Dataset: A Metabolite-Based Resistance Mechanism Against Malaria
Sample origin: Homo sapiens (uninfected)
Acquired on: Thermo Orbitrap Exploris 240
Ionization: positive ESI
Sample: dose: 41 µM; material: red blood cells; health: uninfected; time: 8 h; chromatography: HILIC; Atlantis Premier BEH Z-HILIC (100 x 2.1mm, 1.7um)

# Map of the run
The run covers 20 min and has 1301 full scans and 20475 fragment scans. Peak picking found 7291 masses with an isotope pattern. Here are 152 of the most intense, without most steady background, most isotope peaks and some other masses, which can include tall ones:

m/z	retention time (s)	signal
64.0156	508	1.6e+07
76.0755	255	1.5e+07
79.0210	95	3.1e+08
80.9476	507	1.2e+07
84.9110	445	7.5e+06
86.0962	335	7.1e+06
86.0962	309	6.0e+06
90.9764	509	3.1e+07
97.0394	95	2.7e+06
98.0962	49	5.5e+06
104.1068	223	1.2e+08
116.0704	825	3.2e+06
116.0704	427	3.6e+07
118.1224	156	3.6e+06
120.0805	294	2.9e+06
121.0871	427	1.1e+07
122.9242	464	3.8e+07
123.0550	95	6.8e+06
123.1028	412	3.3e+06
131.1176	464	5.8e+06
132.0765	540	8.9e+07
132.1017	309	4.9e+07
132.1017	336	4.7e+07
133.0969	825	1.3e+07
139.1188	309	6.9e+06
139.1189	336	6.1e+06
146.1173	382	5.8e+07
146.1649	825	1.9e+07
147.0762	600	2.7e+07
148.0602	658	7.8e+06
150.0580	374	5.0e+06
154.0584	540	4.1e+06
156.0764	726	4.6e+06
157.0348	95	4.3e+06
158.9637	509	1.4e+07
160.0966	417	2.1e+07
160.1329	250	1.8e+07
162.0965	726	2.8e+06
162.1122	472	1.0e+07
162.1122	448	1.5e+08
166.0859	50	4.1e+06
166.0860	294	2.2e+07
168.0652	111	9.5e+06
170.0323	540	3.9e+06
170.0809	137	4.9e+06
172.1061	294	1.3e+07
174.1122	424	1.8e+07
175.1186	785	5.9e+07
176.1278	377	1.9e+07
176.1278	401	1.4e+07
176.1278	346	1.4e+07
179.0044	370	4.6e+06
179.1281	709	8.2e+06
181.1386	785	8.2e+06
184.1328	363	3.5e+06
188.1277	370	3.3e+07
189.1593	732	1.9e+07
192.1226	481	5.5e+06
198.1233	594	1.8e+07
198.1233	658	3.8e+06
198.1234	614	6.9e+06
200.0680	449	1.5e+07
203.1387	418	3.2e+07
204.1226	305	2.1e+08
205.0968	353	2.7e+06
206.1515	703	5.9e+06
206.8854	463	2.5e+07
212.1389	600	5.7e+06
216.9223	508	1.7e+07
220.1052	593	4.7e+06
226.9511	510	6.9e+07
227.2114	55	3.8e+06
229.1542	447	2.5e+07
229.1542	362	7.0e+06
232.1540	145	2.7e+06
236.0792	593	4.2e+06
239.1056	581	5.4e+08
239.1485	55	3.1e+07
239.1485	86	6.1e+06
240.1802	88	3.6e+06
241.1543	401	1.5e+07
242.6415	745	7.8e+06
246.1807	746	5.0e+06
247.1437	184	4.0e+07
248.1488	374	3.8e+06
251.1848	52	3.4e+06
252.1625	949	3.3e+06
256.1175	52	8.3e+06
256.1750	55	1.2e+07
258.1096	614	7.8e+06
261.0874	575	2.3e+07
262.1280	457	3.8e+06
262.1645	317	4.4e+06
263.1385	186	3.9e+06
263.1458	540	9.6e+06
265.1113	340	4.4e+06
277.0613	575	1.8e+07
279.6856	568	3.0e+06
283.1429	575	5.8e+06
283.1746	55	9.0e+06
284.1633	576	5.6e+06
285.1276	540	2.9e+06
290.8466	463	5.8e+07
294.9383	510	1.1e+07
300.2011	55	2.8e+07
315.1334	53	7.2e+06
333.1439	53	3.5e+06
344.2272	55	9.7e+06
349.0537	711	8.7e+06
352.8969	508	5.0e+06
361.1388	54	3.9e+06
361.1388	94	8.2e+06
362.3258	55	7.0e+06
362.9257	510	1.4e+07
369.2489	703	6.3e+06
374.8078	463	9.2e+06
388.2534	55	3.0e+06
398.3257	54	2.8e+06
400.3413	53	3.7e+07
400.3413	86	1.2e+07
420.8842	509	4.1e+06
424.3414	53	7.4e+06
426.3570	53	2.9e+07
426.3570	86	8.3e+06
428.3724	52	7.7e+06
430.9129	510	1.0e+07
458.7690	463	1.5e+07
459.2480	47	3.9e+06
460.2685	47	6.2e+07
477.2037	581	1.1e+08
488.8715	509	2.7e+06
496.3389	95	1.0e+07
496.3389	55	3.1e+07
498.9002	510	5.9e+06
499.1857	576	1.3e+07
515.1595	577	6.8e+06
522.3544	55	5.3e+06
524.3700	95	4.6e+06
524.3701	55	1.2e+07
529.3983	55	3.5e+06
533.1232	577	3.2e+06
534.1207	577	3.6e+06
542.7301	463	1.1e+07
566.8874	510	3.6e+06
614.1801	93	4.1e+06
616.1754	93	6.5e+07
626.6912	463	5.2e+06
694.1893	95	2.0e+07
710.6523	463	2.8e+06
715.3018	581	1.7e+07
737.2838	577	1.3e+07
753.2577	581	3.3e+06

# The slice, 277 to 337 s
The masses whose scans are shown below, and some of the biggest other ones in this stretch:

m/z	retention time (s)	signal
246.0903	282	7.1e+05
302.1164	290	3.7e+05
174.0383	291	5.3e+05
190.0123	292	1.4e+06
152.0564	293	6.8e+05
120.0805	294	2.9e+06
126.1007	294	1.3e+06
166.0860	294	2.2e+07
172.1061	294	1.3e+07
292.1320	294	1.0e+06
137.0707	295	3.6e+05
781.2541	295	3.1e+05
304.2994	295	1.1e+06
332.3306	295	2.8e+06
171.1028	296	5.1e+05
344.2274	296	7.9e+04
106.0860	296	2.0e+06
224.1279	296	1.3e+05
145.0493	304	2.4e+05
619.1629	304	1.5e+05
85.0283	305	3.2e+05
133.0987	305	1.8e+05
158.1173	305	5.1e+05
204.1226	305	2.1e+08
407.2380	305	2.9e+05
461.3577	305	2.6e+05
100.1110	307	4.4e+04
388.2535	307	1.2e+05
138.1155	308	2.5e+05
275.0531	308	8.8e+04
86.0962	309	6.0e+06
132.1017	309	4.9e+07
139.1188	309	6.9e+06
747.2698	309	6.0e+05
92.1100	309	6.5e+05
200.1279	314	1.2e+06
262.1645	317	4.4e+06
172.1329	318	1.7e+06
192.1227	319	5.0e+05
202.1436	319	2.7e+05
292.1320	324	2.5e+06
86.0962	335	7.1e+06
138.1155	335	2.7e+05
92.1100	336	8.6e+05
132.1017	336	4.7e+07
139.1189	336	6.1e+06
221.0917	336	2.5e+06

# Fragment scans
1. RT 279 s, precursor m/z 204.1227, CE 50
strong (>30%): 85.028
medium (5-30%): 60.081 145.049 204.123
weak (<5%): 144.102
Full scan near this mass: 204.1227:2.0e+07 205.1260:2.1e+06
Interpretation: Composition C9H18NO4+; not identified further. (p = 1.00). Likely class: Carboxylic acids and derivatives.
Peak assignments:
  60.081 = C3H10N+
  85.028 = C4H5O2+
  145.049 = C6H9O4+
  204.123 = precursor

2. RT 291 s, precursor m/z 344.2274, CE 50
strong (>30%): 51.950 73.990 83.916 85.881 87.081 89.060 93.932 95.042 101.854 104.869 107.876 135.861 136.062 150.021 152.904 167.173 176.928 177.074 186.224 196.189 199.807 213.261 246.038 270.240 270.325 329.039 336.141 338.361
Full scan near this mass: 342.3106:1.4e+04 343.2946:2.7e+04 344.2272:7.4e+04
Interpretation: Best ion formula, uncertain: C14H34NO8+. This scan alone may not settle the call. Much of the strong signal is not assigned to this ion.

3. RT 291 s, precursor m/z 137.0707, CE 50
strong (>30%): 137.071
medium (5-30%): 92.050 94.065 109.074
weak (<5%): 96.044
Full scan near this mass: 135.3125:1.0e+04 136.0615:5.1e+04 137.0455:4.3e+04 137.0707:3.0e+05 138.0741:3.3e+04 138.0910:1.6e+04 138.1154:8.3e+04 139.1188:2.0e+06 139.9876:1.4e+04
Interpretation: Composition C7H9N2O+; not identified further. (p = 1.00).
Peak assignments:
  92.050 = C6H6N+
  94.065 = C6H8N+
  96.044 = C5H6NO+
  137.071 = precursor

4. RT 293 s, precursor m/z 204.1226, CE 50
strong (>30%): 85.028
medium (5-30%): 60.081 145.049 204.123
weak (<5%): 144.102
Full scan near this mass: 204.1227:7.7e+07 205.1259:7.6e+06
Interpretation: Composition C9H18NO4+; not identified further. (p = 1.00).
Peak assignments:
  60.081 = C3H10N+
  85.028 = C4H5O2+
  145.049 = C6H9O4+
  204.123 = precursor

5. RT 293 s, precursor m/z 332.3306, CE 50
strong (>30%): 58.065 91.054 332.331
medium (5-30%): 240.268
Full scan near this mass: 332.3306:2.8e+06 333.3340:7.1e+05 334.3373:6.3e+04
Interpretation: Composition C23H42N+; not identified further. (p = 1.00). Likely class: Benzene and substituted derivatives.
Peak assignments:
  58.065 = C3H8N+
  91.054 = C7H7+
  240.268 = C16H34N+
  332.331 = precursor

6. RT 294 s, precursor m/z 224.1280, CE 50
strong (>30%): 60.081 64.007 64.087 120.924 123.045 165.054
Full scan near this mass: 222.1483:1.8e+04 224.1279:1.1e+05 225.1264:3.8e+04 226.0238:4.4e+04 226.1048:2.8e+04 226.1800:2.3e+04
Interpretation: Composition C12H18NO3+; not identified further. (p = 0.99).
Peak assignments:
  60.081 = C3H10N+
  123.045 = C7H7O2+
  165.054 = C9H9O3+

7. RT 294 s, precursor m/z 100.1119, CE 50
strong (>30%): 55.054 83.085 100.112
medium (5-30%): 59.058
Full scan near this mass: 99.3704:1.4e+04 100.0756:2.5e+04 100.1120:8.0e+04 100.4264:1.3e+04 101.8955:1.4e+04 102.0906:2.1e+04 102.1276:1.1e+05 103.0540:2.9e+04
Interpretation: Composition C6H14N+; not identified further. (p = 1.00). Likely class: Organonitrogen compounds.
Peak assignments:
  55.054 = C4H7+
  83.085 = C6H11+
  100.112 = precursor

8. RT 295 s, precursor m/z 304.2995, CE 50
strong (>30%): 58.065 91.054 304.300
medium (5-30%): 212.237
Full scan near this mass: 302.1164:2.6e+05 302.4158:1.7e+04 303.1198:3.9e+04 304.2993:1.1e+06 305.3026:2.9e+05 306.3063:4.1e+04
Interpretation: [M]+ of C21H38N: Benzododecinium, CCCCCCCCCCCC[N+](C)(C)Cc1ccccc1, or an isomer much like it. (p = 0.97).
Peak assignments:
  58.065 = C3H8N+
  91.054 = C7H7+
  212.237 = C14H30N+
  304.300 = precursor

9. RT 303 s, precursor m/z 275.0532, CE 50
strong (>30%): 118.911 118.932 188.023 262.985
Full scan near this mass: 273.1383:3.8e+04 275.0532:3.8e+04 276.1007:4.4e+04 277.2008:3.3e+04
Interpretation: Likely inorganic or metal-containing ion. (p = 0.65)

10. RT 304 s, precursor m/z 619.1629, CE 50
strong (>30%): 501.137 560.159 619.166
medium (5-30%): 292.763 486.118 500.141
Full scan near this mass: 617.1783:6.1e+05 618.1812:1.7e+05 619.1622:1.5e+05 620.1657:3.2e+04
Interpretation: Best ion formula, uncertain: C27H32NaO15+. This scan alone may not settle the call. (p = 0.79)

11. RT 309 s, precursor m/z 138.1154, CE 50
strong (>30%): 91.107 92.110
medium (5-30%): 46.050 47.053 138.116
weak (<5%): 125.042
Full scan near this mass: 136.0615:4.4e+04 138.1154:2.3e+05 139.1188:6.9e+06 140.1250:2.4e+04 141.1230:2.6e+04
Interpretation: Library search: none. No confident formula. Neutral losses: CH2O2 to 92.110, C3H9NO2 to 47.053.

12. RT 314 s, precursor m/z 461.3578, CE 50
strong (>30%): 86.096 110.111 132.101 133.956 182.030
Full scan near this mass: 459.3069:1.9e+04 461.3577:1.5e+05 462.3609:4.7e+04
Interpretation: Best ion formula, uncertain: C24H49N2O6+. (p = 0.73). Likely class: Carboxylic acids and derivatives.
Peak assignments:
  86.096 = C5H12N+
  132.101 = C6H14NO2+

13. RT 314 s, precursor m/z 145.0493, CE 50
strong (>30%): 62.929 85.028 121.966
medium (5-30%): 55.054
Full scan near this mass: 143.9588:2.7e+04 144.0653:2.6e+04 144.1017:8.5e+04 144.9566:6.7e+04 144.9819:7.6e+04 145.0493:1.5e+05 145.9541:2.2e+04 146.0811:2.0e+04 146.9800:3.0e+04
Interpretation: Composition C6H9O4+; not identified further.

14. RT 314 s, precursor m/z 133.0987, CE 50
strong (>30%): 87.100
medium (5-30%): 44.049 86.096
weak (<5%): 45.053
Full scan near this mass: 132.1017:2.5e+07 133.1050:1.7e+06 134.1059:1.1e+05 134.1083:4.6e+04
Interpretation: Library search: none. No confident formula. The spectrum may be mixed.

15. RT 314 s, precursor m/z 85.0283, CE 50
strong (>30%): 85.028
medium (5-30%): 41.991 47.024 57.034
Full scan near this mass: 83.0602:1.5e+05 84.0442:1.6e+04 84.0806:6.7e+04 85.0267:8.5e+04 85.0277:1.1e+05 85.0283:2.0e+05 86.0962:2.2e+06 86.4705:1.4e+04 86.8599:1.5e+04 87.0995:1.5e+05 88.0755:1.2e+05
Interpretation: This mass peaks at the same time as that of scan 1, whose fragments include this mass, so it may be a piece formed before the scan. From this scan alone: Likely formula C4H4O2 ([M+H]+, ion C4H5O2+).

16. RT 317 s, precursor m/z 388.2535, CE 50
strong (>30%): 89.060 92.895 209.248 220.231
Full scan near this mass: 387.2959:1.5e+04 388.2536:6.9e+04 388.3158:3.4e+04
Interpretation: Likely Octaethylene glycol, OCCOCCOCCOCCOCCOCCOCCOCCO (C16H34O9, [M+NH4]+). Much of the strong signal is not assigned to this ion.

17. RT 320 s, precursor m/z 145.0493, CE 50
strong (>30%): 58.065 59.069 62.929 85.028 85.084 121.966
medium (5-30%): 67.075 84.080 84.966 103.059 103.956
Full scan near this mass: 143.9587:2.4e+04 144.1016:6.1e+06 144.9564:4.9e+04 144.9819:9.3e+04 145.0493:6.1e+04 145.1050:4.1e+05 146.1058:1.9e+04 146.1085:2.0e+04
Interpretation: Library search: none. No confident formula. Neutral losses: C2H4O2 to 85.028. The spectrum may be mixed.

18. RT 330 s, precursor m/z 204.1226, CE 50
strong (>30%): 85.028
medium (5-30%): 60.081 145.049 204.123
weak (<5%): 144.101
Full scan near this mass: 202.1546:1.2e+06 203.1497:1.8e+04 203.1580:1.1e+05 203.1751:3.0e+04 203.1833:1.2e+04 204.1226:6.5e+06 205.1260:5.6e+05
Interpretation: Neutral formula C9H17NO4 ([M+H]+); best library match Acetylcarnitine, SMILES CC(=O)OC(CC(=O)[O-])C[N+](C)(C)C. Lipid shorthand: CAR 2:0.
Peak assignments:
  60.081 = C3H10N+ protonated trimethylamine
  85.028 = C4H5O2+ acylcarnitine marker
  144.101 = C7H14NO2+
  145.049 = C6H9O4+
  204.123 = precursor

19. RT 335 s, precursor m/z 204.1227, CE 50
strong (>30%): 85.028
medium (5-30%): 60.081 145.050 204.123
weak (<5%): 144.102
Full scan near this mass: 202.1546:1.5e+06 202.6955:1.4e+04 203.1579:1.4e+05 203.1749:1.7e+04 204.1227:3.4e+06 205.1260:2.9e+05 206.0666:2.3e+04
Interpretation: [M+H]+, C9H17NO4, CC(=O)OC(CC(=O)[O-])C[N+](C)(C)C, Acetylcarnitine [level 2] Lipid shorthand: CAR 2:0. Class: Fatty Acyls.
Peak assignments:
  60.081 = C3H10N+ protonated trimethylamine
  85.028 = C4H5O2+ acylcarnitine marker
  144.102 = C7H14NO2+
  145.050 = C6H9O4+
  204.123 = precursor

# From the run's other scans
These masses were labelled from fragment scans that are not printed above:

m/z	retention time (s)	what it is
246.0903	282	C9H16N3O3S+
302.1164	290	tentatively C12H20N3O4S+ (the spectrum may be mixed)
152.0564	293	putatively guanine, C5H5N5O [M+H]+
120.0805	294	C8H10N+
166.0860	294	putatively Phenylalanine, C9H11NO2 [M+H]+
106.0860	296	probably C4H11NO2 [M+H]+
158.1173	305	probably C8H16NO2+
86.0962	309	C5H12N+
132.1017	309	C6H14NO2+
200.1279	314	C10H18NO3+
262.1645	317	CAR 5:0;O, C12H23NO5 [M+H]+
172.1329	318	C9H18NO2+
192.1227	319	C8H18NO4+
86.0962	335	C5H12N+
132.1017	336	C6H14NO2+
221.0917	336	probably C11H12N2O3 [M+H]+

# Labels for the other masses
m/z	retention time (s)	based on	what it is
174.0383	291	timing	probably [M+Na]+ of the molecule that gives 152.0564 (putatively guanine)
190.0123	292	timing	probably [M+K]+ of the molecule that gives 152.0564 (putatively guanine)
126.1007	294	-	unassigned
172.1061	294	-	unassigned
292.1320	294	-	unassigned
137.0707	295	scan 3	C7H9N2O+
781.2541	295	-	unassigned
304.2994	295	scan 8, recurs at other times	Benzododecinium or an isomer, C21H38N [M]+, usually a lab contaminant (perhaps background, or a peak's tail)
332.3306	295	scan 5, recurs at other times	C23H42N+ (perhaps background, or a peak's tail)
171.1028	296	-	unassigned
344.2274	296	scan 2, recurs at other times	tentatively C14H34NO8+ (the spectrum may be mixed) (perhaps background, or a peak's tail)
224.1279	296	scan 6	C12H18NO3+
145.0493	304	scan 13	probably C6H9O4+
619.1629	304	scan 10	tentatively C27H32NaO15+
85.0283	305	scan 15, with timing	C4H5O2+, probably an in-source fragment of the molecule that gives 204.1226 (putatively Acetylcarnitine)
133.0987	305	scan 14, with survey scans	probably an isotope peak of 132.1017
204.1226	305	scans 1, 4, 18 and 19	putatively Acetylcarnitine, C9H17NO4 [M+H]+
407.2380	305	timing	probably [2M+H]+ of the molecule that gives 204.1226 (putatively Acetylcarnitine)
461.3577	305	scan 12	tentatively C24H49N2O6+
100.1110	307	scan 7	C6H14N+
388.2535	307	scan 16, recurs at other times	likely Octaethylene glycol, C16H34O9 [M+NH4]+ (the spectrum may be mixed), usually a lab contaminant (perhaps background, or a peak's tail)
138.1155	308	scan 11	unassigned
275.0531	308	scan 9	probably an inorganic or metal-containing ion
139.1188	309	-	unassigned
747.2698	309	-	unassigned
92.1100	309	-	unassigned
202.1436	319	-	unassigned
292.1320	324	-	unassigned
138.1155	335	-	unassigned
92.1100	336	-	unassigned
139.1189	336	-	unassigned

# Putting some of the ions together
- At 293 s, 3 masses probably come from one molecule, putatively guanine (C5H5N5O): 152.0564 [M+H]+, 174.0383 [M+Na]+ and 190.0123 [M+K]+.
- At 305 s, 3 masses probably come from one molecule, putatively Acetylcarnitine (C9H17NO4): 204.1226 [M+H]+, 407.2380 [2M+H]+ and 85.0283 fragment.